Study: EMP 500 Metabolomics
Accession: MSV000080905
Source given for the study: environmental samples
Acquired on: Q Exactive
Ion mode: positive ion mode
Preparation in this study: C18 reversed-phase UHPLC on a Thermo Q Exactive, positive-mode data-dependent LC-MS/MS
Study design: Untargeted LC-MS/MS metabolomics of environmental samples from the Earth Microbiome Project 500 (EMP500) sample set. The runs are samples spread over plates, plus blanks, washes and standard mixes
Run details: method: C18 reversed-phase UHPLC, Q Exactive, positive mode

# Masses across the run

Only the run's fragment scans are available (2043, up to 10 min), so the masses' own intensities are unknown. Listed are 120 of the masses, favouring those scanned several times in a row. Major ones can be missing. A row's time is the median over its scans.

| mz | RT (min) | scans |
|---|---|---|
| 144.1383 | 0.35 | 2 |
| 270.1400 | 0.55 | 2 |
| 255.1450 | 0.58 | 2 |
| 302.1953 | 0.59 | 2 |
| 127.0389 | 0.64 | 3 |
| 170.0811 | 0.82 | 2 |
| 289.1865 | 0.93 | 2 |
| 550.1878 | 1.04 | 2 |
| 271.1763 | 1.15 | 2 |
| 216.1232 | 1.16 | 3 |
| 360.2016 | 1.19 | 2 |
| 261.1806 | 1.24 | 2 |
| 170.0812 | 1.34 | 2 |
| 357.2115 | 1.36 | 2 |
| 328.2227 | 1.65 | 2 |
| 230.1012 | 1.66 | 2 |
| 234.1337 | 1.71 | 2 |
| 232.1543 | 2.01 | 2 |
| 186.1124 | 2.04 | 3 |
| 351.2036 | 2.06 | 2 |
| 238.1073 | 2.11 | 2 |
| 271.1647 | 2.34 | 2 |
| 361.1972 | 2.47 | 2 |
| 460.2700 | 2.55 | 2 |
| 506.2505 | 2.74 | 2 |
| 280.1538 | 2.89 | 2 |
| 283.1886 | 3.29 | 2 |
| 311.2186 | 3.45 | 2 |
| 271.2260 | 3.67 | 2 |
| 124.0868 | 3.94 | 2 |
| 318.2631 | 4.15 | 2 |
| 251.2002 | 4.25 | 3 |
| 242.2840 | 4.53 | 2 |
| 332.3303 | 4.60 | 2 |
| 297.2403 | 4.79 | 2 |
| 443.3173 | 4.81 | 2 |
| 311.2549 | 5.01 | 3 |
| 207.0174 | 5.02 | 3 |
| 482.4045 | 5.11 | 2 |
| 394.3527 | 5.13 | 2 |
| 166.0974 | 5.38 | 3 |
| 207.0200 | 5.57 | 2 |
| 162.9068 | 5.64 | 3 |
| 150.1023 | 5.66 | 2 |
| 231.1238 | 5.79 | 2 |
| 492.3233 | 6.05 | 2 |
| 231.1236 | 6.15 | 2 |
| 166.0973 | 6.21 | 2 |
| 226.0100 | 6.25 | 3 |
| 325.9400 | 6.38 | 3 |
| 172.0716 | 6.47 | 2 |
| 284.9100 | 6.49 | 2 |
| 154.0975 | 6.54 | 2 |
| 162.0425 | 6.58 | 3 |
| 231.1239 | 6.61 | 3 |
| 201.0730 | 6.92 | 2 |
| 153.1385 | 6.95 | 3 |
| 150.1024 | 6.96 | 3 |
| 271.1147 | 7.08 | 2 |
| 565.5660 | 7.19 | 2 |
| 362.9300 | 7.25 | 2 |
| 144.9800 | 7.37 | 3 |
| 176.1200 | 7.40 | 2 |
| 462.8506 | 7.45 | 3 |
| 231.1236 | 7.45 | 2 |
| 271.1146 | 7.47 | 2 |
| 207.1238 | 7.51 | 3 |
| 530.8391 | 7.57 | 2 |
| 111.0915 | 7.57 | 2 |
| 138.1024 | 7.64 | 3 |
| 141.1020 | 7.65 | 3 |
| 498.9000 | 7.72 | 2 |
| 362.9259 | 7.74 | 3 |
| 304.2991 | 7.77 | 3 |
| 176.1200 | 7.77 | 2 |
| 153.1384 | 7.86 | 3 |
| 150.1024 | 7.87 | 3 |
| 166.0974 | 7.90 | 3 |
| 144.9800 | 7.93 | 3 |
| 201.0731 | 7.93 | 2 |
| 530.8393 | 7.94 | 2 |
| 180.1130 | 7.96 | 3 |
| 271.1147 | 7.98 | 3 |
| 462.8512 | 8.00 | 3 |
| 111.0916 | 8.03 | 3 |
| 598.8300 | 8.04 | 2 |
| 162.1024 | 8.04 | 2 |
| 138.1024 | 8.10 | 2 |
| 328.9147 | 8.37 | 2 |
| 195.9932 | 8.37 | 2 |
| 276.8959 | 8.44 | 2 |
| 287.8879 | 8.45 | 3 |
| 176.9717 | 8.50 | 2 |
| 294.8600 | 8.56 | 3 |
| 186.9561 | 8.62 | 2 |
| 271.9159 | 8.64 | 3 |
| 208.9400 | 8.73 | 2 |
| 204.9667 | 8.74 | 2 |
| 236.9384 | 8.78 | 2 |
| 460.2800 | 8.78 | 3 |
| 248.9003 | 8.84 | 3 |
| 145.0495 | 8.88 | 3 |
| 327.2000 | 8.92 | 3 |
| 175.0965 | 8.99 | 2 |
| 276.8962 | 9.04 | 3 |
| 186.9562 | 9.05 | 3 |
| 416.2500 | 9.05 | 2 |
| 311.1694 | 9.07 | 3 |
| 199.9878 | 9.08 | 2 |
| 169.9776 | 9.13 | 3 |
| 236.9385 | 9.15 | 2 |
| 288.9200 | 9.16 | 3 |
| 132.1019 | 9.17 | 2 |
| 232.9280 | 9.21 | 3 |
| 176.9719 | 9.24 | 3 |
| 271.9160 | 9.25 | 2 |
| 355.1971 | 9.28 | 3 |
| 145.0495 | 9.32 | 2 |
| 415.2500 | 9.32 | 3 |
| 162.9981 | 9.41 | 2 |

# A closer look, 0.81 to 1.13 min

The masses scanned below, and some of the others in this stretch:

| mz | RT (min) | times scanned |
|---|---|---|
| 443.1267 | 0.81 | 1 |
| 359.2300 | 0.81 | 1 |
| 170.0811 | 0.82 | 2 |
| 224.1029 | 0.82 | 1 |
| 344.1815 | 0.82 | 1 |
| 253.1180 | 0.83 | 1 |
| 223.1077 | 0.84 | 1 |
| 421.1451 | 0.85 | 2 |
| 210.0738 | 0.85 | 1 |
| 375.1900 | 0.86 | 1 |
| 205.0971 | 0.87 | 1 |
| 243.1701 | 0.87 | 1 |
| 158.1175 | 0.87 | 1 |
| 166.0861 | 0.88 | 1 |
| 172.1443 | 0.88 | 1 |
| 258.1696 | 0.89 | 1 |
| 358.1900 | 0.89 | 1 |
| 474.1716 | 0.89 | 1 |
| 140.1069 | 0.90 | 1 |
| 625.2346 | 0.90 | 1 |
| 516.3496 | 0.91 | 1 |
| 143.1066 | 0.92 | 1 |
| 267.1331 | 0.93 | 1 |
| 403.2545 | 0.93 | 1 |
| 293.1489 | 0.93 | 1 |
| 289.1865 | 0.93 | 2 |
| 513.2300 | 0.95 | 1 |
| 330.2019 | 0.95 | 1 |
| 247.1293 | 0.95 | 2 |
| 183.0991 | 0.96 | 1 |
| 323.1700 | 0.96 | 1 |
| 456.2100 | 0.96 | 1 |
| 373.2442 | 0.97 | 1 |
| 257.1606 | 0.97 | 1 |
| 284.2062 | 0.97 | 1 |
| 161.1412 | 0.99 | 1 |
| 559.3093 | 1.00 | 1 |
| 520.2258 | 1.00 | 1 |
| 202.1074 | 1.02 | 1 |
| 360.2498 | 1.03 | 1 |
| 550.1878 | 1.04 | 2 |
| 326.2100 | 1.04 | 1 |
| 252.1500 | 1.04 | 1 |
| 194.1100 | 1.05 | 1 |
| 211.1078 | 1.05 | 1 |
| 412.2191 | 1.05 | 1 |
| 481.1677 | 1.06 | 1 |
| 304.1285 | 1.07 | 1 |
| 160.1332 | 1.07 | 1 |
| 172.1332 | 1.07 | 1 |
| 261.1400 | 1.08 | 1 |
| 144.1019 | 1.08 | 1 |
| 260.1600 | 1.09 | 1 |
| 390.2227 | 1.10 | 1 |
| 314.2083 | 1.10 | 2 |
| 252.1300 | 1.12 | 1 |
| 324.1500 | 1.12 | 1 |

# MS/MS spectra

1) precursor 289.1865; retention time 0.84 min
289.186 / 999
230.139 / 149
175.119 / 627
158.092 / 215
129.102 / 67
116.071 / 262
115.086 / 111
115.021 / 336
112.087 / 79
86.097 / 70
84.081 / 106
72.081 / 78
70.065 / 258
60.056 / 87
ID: C12H25N4O4+; most likely C12H24N4O4 as [M+H]+. No structure assigned. Likely class: Carboxylic acids and derivatives.
Peak assignments: 70.065 C4H8N+; 72.081 C4H10N+; 84.081 C5H10N+; 86.097 C5H12N+; 112.087 C5H10N3+ (C7H15NO4 lost); 115.086 C5H11N2O+ (C7H14N2O3 lost); 116.071 C5H10NO2+ (C7H15N3O2 lost); 129.102 C6H13N2O+ (C6H12N2O3 lost); 158.092 C6H12N3O2+ (C6H13NO2 lost); 175.119 C6H15N4O2+ (C6H10O2 lost); 230.139 C11H20NO4+ (CH5N3 lost); 289.186 C12H25N4O4+ precursor

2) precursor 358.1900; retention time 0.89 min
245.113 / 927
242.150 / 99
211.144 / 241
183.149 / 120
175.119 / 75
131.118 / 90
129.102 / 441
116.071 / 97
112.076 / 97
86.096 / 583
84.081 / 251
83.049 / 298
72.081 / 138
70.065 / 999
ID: Low-mass fragments fit 131.118 C6H15N2O+, 116.071 C5H10NO2+, 86.096 C5H12N+, 84.081 C5H10N+, 83.049 C5H7O+, 72.081 C4H10N+, 70.065 C4H8N+.

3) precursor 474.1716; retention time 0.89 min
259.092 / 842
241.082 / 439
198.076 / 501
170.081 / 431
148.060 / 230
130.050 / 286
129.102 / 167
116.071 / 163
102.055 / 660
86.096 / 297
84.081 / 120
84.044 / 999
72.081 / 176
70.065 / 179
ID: Tentative composition C19H28N3O11+.
Peak assignments: 70.065 C4H8N+; 72.081 C4H10N+; 84.044 C4H6NO+; 84.081 C5H10N+; 86.096 C5H12N+; 102.055 C4H8NO2+; 116.071 C5H10NO2+; 129.102 C6H13N2O+; 130.050 C5H8NO3+; 148.060 C5H10NO4+; 170.081 C8H12NO3+; 198.076 C9H12NO4+; 241.082 C10H13N2O5+; 259.092 C10H15N2O6+

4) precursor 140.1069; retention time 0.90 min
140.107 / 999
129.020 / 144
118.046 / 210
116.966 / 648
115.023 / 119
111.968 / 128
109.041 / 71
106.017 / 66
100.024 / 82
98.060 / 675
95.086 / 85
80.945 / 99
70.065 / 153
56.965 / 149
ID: Composition C8H14NO+; not identified further.

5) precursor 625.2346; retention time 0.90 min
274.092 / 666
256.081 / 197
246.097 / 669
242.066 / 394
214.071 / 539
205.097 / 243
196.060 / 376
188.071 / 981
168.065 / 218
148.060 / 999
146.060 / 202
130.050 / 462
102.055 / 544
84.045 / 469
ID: Formula candidates: C27H37N4O13+, score 0.11. Low-mass fragments fit 130.050 C5H8NO3+, 102.055 C4H8NO2+, 84.045 C4H6NO+.

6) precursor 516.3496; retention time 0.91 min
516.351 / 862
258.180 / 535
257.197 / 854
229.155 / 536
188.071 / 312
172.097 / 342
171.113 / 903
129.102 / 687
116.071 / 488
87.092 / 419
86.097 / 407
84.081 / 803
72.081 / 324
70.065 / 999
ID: Low-mass fragments fit 116.071 C5H10NO2+, 87.092 C4H11N2+, 86.097 C5H12N+, 84.081 C5H10N+, 72.081 C4H10N+, 70.065 C4H8N+.

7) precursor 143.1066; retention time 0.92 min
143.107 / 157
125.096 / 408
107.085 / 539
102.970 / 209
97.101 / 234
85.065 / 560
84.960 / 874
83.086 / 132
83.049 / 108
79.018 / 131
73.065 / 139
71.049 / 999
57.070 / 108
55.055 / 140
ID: C8H15O2+; most likely C8H14O2 as [M+H]+. No structure assigned.
Peak assignments: 55.055 C4H7+ (C4H8O2 lost); 57.070 C4H9+ (C4H6O2 lost); 71.049 C4H7O+ (C4H8O lost); 73.065 C4H9O+ (C4H6O lost); 83.049 C5H7O+ (C3H8O lost); 83.086 C6H11+ (C2H4O2 lost); 85.065 C5H9O+ (C3H6O lost); 97.101 C7H13+ (CH2O2 lost); 107.085 C8H11+ (2 H2O lost); 125.096 C8H13O+ (H2O lost); 143.107 C8H15O2+ precursor

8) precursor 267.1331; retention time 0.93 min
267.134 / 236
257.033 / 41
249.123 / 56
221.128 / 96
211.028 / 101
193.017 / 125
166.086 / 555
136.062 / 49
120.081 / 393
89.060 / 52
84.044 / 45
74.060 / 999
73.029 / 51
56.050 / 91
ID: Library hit: H-Thr-Phe-OH; C13H18N2O4; [M+H]+; CC(O)C(N)C(=O)NC(Cc1ccccc1)C(=O)O. Compound class: Organic acids and derivatives / Carboxylic acids and derivatives.
Peak assignments: 56.050 C3H6N+; 73.029 C3H5O2+ (C10H14N2O2 lost); 74.060 C3H8NO+ (C10H11NO3 lost); 84.044 C4H6NO+ (C9H13NO3 lost); 120.081 C8H10N+ phenylalanine immonium; 166.086 C9H12NO2+ (C4H7NO2 lost); 221.128 C12H17N2O2+ (CH2O2 lost); 249.123 C13H17N2O3+ (H2O lost); 267.134 C13H19N2O4+ precursor

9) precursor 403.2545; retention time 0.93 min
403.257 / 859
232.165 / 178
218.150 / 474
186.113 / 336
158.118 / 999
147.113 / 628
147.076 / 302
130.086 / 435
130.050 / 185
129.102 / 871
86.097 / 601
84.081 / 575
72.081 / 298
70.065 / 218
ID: C18H35N4O6+; most likely C18H34N4O6 as [M+H]+. No structure assigned.
Peak assignments: 70.065 C4H8N+; 72.081 C4H10N+; 84.081 C5H10N+; 86.097 C5H12N+; 129.102 C6H13N2O+; 130.050 C5H8NO3+; 130.086 C6H12NO2+; 147.076 C5H11N2O3+; 147.113 C6H15N2O2+; 158.118 C8H16NO2+; 186.113 C9H16NO3+; 218.150 C9H20N3O3+ (C9H15NO3 lost); 232.165 C10H22N3O3+ (C8H13NO3 lost); 403.257 C18H35N4O6+ precursor

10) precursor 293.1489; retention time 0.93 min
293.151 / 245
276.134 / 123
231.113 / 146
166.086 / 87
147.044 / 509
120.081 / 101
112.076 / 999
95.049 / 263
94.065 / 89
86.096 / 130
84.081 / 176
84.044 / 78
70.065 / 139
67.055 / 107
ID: C15H21N2O4+; most likely C15H20N2O4 as [M+H]+. No structure assigned.
Peak assignments: 67.055 C5H7+; 70.065 C4H8N+; 84.044 C4H6NO+; 84.081 C5H10N+; 86.096 C5H12N+; 94.065 C6H8N+ (C9H13NO4 lost); 95.049 C6H7O+ (C9H14N2O3 lost); 112.076 C6H10NO+ (C9H11NO3 lost); 120.081 C8H10N+ (C7H11NO4 lost); 147.044 C9H7O2+ (C6H14N2O2 lost); 166.086 C9H12NO2+ (C6H9NO2 lost); 231.113 C13H15N2O2+ (C2H6O2 lost); 293.151 C15H21N2O4+ precursor

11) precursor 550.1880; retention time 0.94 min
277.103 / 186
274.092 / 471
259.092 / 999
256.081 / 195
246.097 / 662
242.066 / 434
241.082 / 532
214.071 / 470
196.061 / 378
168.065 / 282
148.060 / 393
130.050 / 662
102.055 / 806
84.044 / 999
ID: C21H32N3O14+; most likely C21H31N3O14 as [M+H]+. No structure assigned.
Peak assignments: 84.044 C4H6NO+; 102.055 C4H8NO2+; 130.050 C5H8NO3+; 148.060 C5H10NO4+; 168.065 C8H10NO3+; 196.061 C9H10NO4+; 214.071 C9H12NO5+; 241.082 C10H13N2O5+; 242.066 C10H12NO6+; 246.097 C10H16NO6+; 256.081 C11H14NO6+; 259.092 C10H15N2O6+; 274.092 C11H16NO7+; 277.103 C10H17N2O7+

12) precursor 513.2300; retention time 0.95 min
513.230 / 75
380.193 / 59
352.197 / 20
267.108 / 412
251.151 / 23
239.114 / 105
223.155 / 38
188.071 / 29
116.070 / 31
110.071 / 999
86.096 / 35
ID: C21H33N6O9+; most likely C21H32N6O9 as [M+H]+. No structure assigned. Likely class: Polypeptides.
Peak assignments: 110.071 C5H8N3+; 239.114 C10H15N4O3+; 513.230 C21H33N6O9+ precursor
Chance of each structure for C21H32N6O9 [M+H]+: CCC(C)C(NC(=O)C(CCC(=O)O)NC(=O)C(N)Cc1cnc[nH]1)C(=O)NC(CC(=O)O)C(=O)O (in silico): 0.11; CC(C)CC(NC(=O)C(CCC(=O)O)NC(=O)C(N)Cc1cnc[nH]1)C(=O)NC(CC(=O)O)C(=O)O (in silico): 0.04; none of these: 0.85

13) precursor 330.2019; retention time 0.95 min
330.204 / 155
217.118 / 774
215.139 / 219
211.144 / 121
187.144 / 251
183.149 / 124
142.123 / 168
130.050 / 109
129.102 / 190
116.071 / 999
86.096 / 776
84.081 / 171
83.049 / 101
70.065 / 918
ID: C15H28N3O5+; most likely C15H27N3O5 as [M+H]+. No structure assigned.
Peak assignments: 70.065 C4H8N+; 83.049 C5H7O+; 84.081 C5H10N+; 86.096 C5H12N+; 116.071 C5H10NO2+; 129.102 C6H13N2O+; 130.050 C5H8NO3+; 142.123 C8H16NO+ (C7H12N2O4 lost); 183.149 C10H19N2O+ (C5H9NO4 lost); 187.144 C9H19N2O2+ (C6H9NO3 lost); 211.144 C11H19N2O2+ (C4H9NO3 lost); 215.139 C10H19N2O3+ (C5H9NO2 lost); 217.118 C9H17N2O4+ (C6H11NO lost); 330.204 C15H28N3O5+ precursor
Chance of each structure for C15H27N3O5 [M+H]+: Ile-Pro-Thr, CCC(C)C(N)C(=O)N1CCCC1C(=O)NC(C(=O)O)C(C)O: 0.07; Leu-Pro-Thr, CC(C)CC(N)C(=O)N1CCCC1C(=O)NC(C(=O)O)C(C)O: 0.03; none of these: 0.90

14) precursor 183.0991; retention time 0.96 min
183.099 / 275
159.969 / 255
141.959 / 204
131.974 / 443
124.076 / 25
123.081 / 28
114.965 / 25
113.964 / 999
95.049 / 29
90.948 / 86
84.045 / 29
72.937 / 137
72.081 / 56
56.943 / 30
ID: Tentative composition C6H11N6O+. This scan alone may not settle the call. Some main peaks are unassigned, so the spectrum may be mixed.

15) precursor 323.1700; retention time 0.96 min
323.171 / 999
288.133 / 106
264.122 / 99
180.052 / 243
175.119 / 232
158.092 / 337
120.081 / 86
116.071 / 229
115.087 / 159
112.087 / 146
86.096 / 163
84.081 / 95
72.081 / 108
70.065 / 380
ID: C15H23N4O4+; most likely C15H22N4O4 as [M+H]+. No structure assigned. Likely class: Carboxylic acids and derivatives.
Peak assignments: 70.065 C4H8N+; 72.081 C4H10N+; 84.081 C5H10N+; 86.096 C5H12N+; 112.087 C5H10N3+; 115.087 C5H11N2O+; 116.071 C5H10NO2+; 120.081 C8H10N+; 158.092 C6H12N3O2+ (C9H11NO2 lost); 175.119 C6H15N4O2+ (C9H8O2 lost); 288.133 C15H18N3O3+ (H2O + NH3 lost); 323.171 C15H23N4O4+ precursor

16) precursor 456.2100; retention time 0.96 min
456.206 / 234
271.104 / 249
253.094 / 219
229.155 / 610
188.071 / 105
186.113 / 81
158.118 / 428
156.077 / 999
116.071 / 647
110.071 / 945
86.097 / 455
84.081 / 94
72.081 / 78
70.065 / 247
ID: Low-mass fragments fit 158.118 C8H16NO2+, 116.071 C5H10NO2+, 86.097 C5H12N+, 84.081 C5H10N+, 72.081 C4H10N+, 70.065 C4H8N+.

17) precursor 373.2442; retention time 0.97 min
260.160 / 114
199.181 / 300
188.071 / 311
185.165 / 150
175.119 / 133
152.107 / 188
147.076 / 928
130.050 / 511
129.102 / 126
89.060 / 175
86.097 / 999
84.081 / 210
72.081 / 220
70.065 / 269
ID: Tentatively Ile-Ile-Gln, CCC(C)C(N)C(=O)NC(C(=O)NC(CCC(N)=O)C(=O)O)C(C)CC or a related isomer (C17H32N4O5, [M+H]+).
Peak assignments: 70.065 C4H8N+; 72.081 C4H10N+; 84.081 C5H10N+; 86.097 C5H12N+; 129.102 C6H13N2O+; 130.050 C5H8NO3+; 147.076 C5H11N2O3+; 152.107 C9H14NO+; 175.119 C6H15N4O2+ (C11H18O3 lost); 185.165 C10H21N2O+ (C7H12N2O4 lost); 188.071 C11H10NO2+; 199.181 C11H23N2O+ (C6H10N2O4 lost); 260.160 C11H22N3O4+ (C6H11NO lost)
Chance of each structure for C17H32N4O5 [M+H]+: Ile-Ile-Gln, CCC(C)C(N)C(=O)NC(C(=O)NC(CCC(N)=O)C(=O)O)C(C)CC: 0.16; Ile-Leu-Gln, CCC(C)C(N)C(=O)NC(CC(C)C)C(=O)NC(CCC(N)=O)C(=O)O: 0.05; Leu-Ile-Gln, CCC(C)C(NC(=O)C(N)CC(C)C)C(=O)NC(CCC(N)=O)C(=O)O: 0.04; Leu-Leu-Gln, CC(C)CC(N)C(=O)NC(CC(C)C)C(=O)NC(CCC(N)=O)C(=O)O: 0.04; none of these: 0.71

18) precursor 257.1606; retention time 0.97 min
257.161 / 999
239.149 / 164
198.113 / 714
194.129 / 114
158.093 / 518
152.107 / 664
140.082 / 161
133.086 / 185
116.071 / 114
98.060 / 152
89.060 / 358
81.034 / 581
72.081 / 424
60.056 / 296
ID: C11H21N4O3+; most likely C11H20N4O3 as [M+H]+. No structure assigned. Likely class: Carboxylic acids and derivatives.
Peak assignments: 72.081 C4H10N+ (C7H11N3O3 lost); 81.034 C5H5O+ (C6H16N4O2 lost); 98.060 C5H8NO+ (C6H13N3O2 lost); 116.071 C5H10NO2+ (C6H11N3O lost); 140.082 C6H10N3O+ (C5H11NO2 lost); 152.107 C9H14NO+ (C2H7N3O2 lost); 158.093 C6H12N3O2+ (C5H9NO lost); 194.129 C10H16N3O+ (CH5NO2 lost); 198.113 C10H16NO3+ (CH5N3 lost); 239.149 C11H19N4O2+ (H2O lost); 257.161 C11H21N4O3+ precursor

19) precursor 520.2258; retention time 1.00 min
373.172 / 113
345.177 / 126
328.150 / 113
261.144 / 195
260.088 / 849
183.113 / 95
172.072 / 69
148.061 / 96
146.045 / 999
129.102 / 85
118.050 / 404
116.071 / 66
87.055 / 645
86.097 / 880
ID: Low-mass fragments fit 118.050 C4H8NO3+, 116.071 C5H10NO2+, 87.055 C3H7N2O+, 86.097 C5H12N+.

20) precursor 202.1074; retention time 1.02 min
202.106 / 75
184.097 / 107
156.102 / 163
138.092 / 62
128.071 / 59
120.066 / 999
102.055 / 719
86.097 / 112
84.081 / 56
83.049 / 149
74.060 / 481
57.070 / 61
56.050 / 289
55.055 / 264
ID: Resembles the [M+H]+ spectrum of hexanoylhomoserine (CCCCCC(=O)NC(CCO)C(=O)O, m/z 218.1387); the precursor differs by -CH4. Ion C9H16NO4+, neutral C9H15NO4. The formula is firmer than the structure.
Peak assignments: 55.055 C4H7+ (C5H9NO4 lost); 56.050 C3H6N+ (C6H10O4 lost); 74.060 C3H8NO+ (C6H8O3 lost); 83.049 C5H7O+ (C4H9NO3 lost); 102.055 C4H8NO2+ (C5H8O2 lost); 120.066 C4H10NO3+ (C5H6O lost); 138.092 C8H12NO+ (CH2O2 + H2O lost); 156.102 C8H14NO2+ (CH2O2 lost); 184.097 C9H14NO3+ (H2O lost); 202.106 C9H16NO4+ precursor

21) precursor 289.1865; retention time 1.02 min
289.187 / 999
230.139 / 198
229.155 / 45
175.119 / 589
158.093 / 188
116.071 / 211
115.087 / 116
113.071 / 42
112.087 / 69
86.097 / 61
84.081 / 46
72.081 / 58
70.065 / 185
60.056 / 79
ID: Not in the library, but it fragments like C4:0 N-Acyl Arginine (CCCC(=O)NC(CCCN=C(N)N)C(=O)O) offset by +44.0262 = +C2H4O. Formula C12H24N4O4, [M+H]+. The formula is firmer than the structure.
Peak assignments: 70.065 C4H8N+; 72.081 C4H10N+; 112.087 C5H10N3+ (C7H15NO4 lost); 113.071 C5H9N2O+ (C7H16N2O3 lost); 115.087 C5H11N2O+ (C7H14N2O3 lost); 116.071 C5H10NO2+ (C7H15N3O2 lost); 158.093 C6H12N3O2+ (C6H13NO2 lost); 175.119 C6H15N4O2+ (C6H10O2 lost); 229.155 C11H21N2O3+ (CH4N2O lost); 230.139 C11H20NO4+ (CH5N3 lost); 289.187 C12H25N4O4+ precursor

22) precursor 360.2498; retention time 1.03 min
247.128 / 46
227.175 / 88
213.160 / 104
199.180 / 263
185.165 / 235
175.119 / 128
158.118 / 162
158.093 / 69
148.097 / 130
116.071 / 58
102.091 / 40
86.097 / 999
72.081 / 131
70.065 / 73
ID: C17H34N3O5+; most likely C17H33N3O5 as [M+H]+. No structure assigned.
Peak assignments: 70.065 C4H8N+; 72.081 C4H10N+; 86.097 C5H12N+; 116.071 C5H10NO2+; 148.097 C6H14NO3+; 158.093 C6H12N3O2+; 158.118 C8H16NO2+; 185.165 C10H21N2O+ (C7H13NO4 lost); 199.180 C11H23N2O+ (C6H11NO4 lost); 213.160 C11H21N2O2+ (C6H13NO3 lost); 227.175 C12H23N2O2+ (C5H11NO3 lost); 247.128 C10H19N2O5+ (C7H15N lost)

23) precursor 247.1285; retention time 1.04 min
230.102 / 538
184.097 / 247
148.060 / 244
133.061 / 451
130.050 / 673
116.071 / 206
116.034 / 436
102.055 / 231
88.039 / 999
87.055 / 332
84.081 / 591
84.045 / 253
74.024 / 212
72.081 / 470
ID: C10H19N2O5+; most likely C10H18N2O5 as [M+H]+. No structure assigned. Likely class: Carboxylic acids and derivatives.
Peak assignments: 72.081 C4H10N+ (C6H9NO5 lost); 74.024 C2H4NO2+ (C8H15NO3 lost); 84.045 C4H6NO+ (C6H13NO4 lost); 84.081 C5H10N+ (C5H9NO5 lost); 87.055 C3H7N2O+ (C7H12O4 lost); 88.039 C3H6NO2+ (C7H13NO3 lost); 102.055 C4H8NO2+ (C6H11NO3 lost); 116.034 C4H6NO3+ (C6H13NO2 lost); 116.071 C5H10NO2+ (C5H9NO3 lost); 130.050 C5H8NO3+ (C5H11NO2 lost); 133.061 C4H9N2O3+ (C6H10O2 lost); 148.060 C5H10NO4+ (C5H9NO lost); 184.097 C9H14NO3+ (CH5NO2 lost); 230.102 C10H16NO5+ (NH3 lost)

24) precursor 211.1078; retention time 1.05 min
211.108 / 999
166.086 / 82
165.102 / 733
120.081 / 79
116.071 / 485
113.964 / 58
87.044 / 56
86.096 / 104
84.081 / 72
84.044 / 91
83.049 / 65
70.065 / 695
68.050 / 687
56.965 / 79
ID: C10H15N2O3+; most likely C10H14N2O3 as [M+H]+. No structure assigned. Likely class: Carboxylic acids and derivatives.
Peak assignments: 68.050 C4H6N+ (C6H9NO3 lost); 70.065 C4H8N+ (C6H7NO3 lost); 83.049 C5H7O+ (C5H8N2O2 lost); 84.044 C4H6NO+ (C6H9NO2 lost); 84.081 C5H10N+ (C5H5NO3 lost); 86.096 C5H12N+ (C5H3NO3 lost); 87.044 C4H7O2+ (C6H8N2O lost); 116.071 C5H10NO2+ (C5H5NO lost); 120.081 C8H10N+ (C2H5NO3 lost); 165.102 C9H13N2O+ (CH2O2 lost); 166.086 C9H12NO2+ (CH3NO lost); 211.108 C10H15N2O3+ precursor
Chance of each structure for C10H14N2O3 [M+H]+: O=C(O)C1CCCN1C(=O)C1CC=CN1 (in silico): 0.17; none of these: 0.83

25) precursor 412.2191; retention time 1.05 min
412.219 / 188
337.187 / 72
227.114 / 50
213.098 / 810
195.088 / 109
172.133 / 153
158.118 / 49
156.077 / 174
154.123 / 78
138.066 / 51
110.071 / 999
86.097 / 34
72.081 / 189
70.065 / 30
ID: C18H30N5O6+; most likely C18H29N5O6 as [M+H]+. No structure assigned. Likely class: Polypeptides.
Peak assignments: 72.081 C4H10N+; 110.071 C5H8N3+; 138.066 C6H8N3O+; 154.123 C9H16NO+; 156.077 C6H10N3O2+; 158.118 C8H16NO2+; 172.133 C9H18NO2+; 195.088 C8H11N4O2+; 213.098 C8H13N4O3+ (C10H17NO3 lost); 227.114 C9H15N4O3+ (C9H15NO3 lost); 337.187 C16H25N4O4+ (C2H5NO2 lost); 412.219 C18H30N5O6+ precursor
Chance of each structure for C18H29N5O6 [M+H]+: CCC(O)CC(=O)NC(C(=O)NC(Cc1cnc[nH]1)C(=O)NCC(=O)O)C(C)C (in silico): 0.15; none of these: 0.85

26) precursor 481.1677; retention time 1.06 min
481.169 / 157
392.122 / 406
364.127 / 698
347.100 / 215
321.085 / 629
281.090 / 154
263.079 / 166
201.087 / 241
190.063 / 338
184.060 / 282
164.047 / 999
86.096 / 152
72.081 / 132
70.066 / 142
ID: Low-mass fragments fit 86.096 C5H12N+, 72.081 C4H10N+, 70.066 C4H8N+.

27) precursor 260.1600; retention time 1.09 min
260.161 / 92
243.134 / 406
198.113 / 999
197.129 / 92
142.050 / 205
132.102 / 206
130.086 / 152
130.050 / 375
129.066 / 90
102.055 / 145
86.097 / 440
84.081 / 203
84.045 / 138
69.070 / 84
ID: C11H22N3O4+; most likely C11H21N3O4 as [M+H]+. No structure assigned. Likely class: Carboxylic acids and derivatives.
Peak assignments: 69.070 C5H9+ (C6H13N3O4 lost); 84.045 C4H6NO+ (C7H16N2O3 lost); 84.081 C5H10N+ (C6H12N2O4 lost); 86.097 C5H12N+ (C6H10N2O4 lost); 102.055 C4H8NO2+ (C7H14N2O2 lost); 129.066 C5H9N2O2+ (C6H13NO2 lost); 130.050 C5H8NO3+ (C6H14N2O lost); 130.086 C6H12NO2+ (C5H10N2O2 lost); 132.102 C6H14NO2+ (C5H8N2O2 lost); 142.050 C6H8NO3+ (C5H14N2O lost); 197.129 C10H17N2O2+ (CH5NO2 lost); 198.113 C10H16NO3+ (CH6N2O lost); 243.134 C11H19N2O4+ (NH3 lost); 260.161 C11H22N3O4+ precursor

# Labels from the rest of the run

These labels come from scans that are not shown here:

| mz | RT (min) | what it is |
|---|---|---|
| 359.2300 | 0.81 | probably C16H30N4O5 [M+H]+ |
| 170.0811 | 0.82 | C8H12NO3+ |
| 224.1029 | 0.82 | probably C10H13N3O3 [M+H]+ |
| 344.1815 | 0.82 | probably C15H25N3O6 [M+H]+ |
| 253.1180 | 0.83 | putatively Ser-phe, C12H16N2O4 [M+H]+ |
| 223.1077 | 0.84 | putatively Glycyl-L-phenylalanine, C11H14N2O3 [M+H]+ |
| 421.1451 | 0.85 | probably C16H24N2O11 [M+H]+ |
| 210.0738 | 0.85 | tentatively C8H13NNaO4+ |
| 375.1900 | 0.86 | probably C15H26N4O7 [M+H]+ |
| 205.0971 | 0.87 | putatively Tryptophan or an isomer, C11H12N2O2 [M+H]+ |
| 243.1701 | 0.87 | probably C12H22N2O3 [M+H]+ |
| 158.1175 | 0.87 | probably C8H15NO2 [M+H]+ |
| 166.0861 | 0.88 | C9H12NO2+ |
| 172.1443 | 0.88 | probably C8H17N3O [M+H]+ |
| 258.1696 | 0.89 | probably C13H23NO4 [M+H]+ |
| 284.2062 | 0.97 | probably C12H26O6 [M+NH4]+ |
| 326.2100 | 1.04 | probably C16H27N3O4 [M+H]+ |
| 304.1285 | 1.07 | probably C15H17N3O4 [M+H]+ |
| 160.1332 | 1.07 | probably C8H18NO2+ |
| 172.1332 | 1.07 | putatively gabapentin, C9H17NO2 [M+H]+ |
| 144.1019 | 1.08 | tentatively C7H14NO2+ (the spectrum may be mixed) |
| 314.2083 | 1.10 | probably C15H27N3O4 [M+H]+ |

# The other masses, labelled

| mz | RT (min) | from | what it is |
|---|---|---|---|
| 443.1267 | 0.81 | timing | probably [M+Na]+ of the molecule that gives 421.1451 (C16H24N2O11) |
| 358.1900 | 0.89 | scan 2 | unknown |
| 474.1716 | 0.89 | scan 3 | tentatively C19H28N3O11+ |
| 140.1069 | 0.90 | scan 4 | probably C8H14NO+ |
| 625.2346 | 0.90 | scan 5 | unknown |
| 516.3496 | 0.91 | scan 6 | unknown |
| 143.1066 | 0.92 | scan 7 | probably C8H14O2 [M+H]+ |
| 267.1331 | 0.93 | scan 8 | putatively H-Thr-Phe-OH, C13H18N2O4 [M+H]+ |
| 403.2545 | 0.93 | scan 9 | probably C18H34N4O6 [M+H]+ |
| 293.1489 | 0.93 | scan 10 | probably C15H20N2O4 [M+H]+ |
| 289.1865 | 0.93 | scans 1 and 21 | probably C12H24N4O4 [M+H]+ |
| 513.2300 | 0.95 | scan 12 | probably C21H32N6O9 [M+H]+ |
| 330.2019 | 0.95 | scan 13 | probably C15H27N3O5 [M+H]+ |
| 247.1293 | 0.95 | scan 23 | probably C10H18N2O5 [M+H]+ |
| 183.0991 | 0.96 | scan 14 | tentatively C6H11N6O+ (the spectrum may be mixed) |
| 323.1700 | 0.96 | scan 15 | probably C15H22N4O4 [M+H]+ |
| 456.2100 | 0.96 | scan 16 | unknown |
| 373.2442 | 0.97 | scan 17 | tentatively Ile-Ile-Gln or an isomer, C17H32N4O5 [M+H]+ |
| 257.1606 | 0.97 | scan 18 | probably C11H20N4O3 [M+H]+ |
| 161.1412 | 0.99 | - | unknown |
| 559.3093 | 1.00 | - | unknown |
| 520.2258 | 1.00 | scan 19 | unknown |
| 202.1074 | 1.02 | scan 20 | probably C9H15NO4 [M+H]+ |
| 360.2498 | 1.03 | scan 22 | probably C17H33N3O5 [M+H]+ |
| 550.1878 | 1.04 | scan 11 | probably C21H31N3O14 [M+H]+ |
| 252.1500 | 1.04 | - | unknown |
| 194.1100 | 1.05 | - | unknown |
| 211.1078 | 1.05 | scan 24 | probably C10H14N2O3 [M+H]+ |
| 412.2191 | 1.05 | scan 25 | probably C18H29N5O6 [M+H]+ |
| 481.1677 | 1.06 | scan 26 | unknown |
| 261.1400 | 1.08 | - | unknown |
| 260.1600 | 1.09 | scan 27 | probably C11H21N3O4 [M+H]+ |
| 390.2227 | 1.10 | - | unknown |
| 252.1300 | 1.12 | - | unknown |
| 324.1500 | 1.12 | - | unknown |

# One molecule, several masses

- At 0.85 min, 2 masses probably come from one molecule, C16H24N2O11: 421.1451 [M+H]+ and 443.1267 [M+Na]+.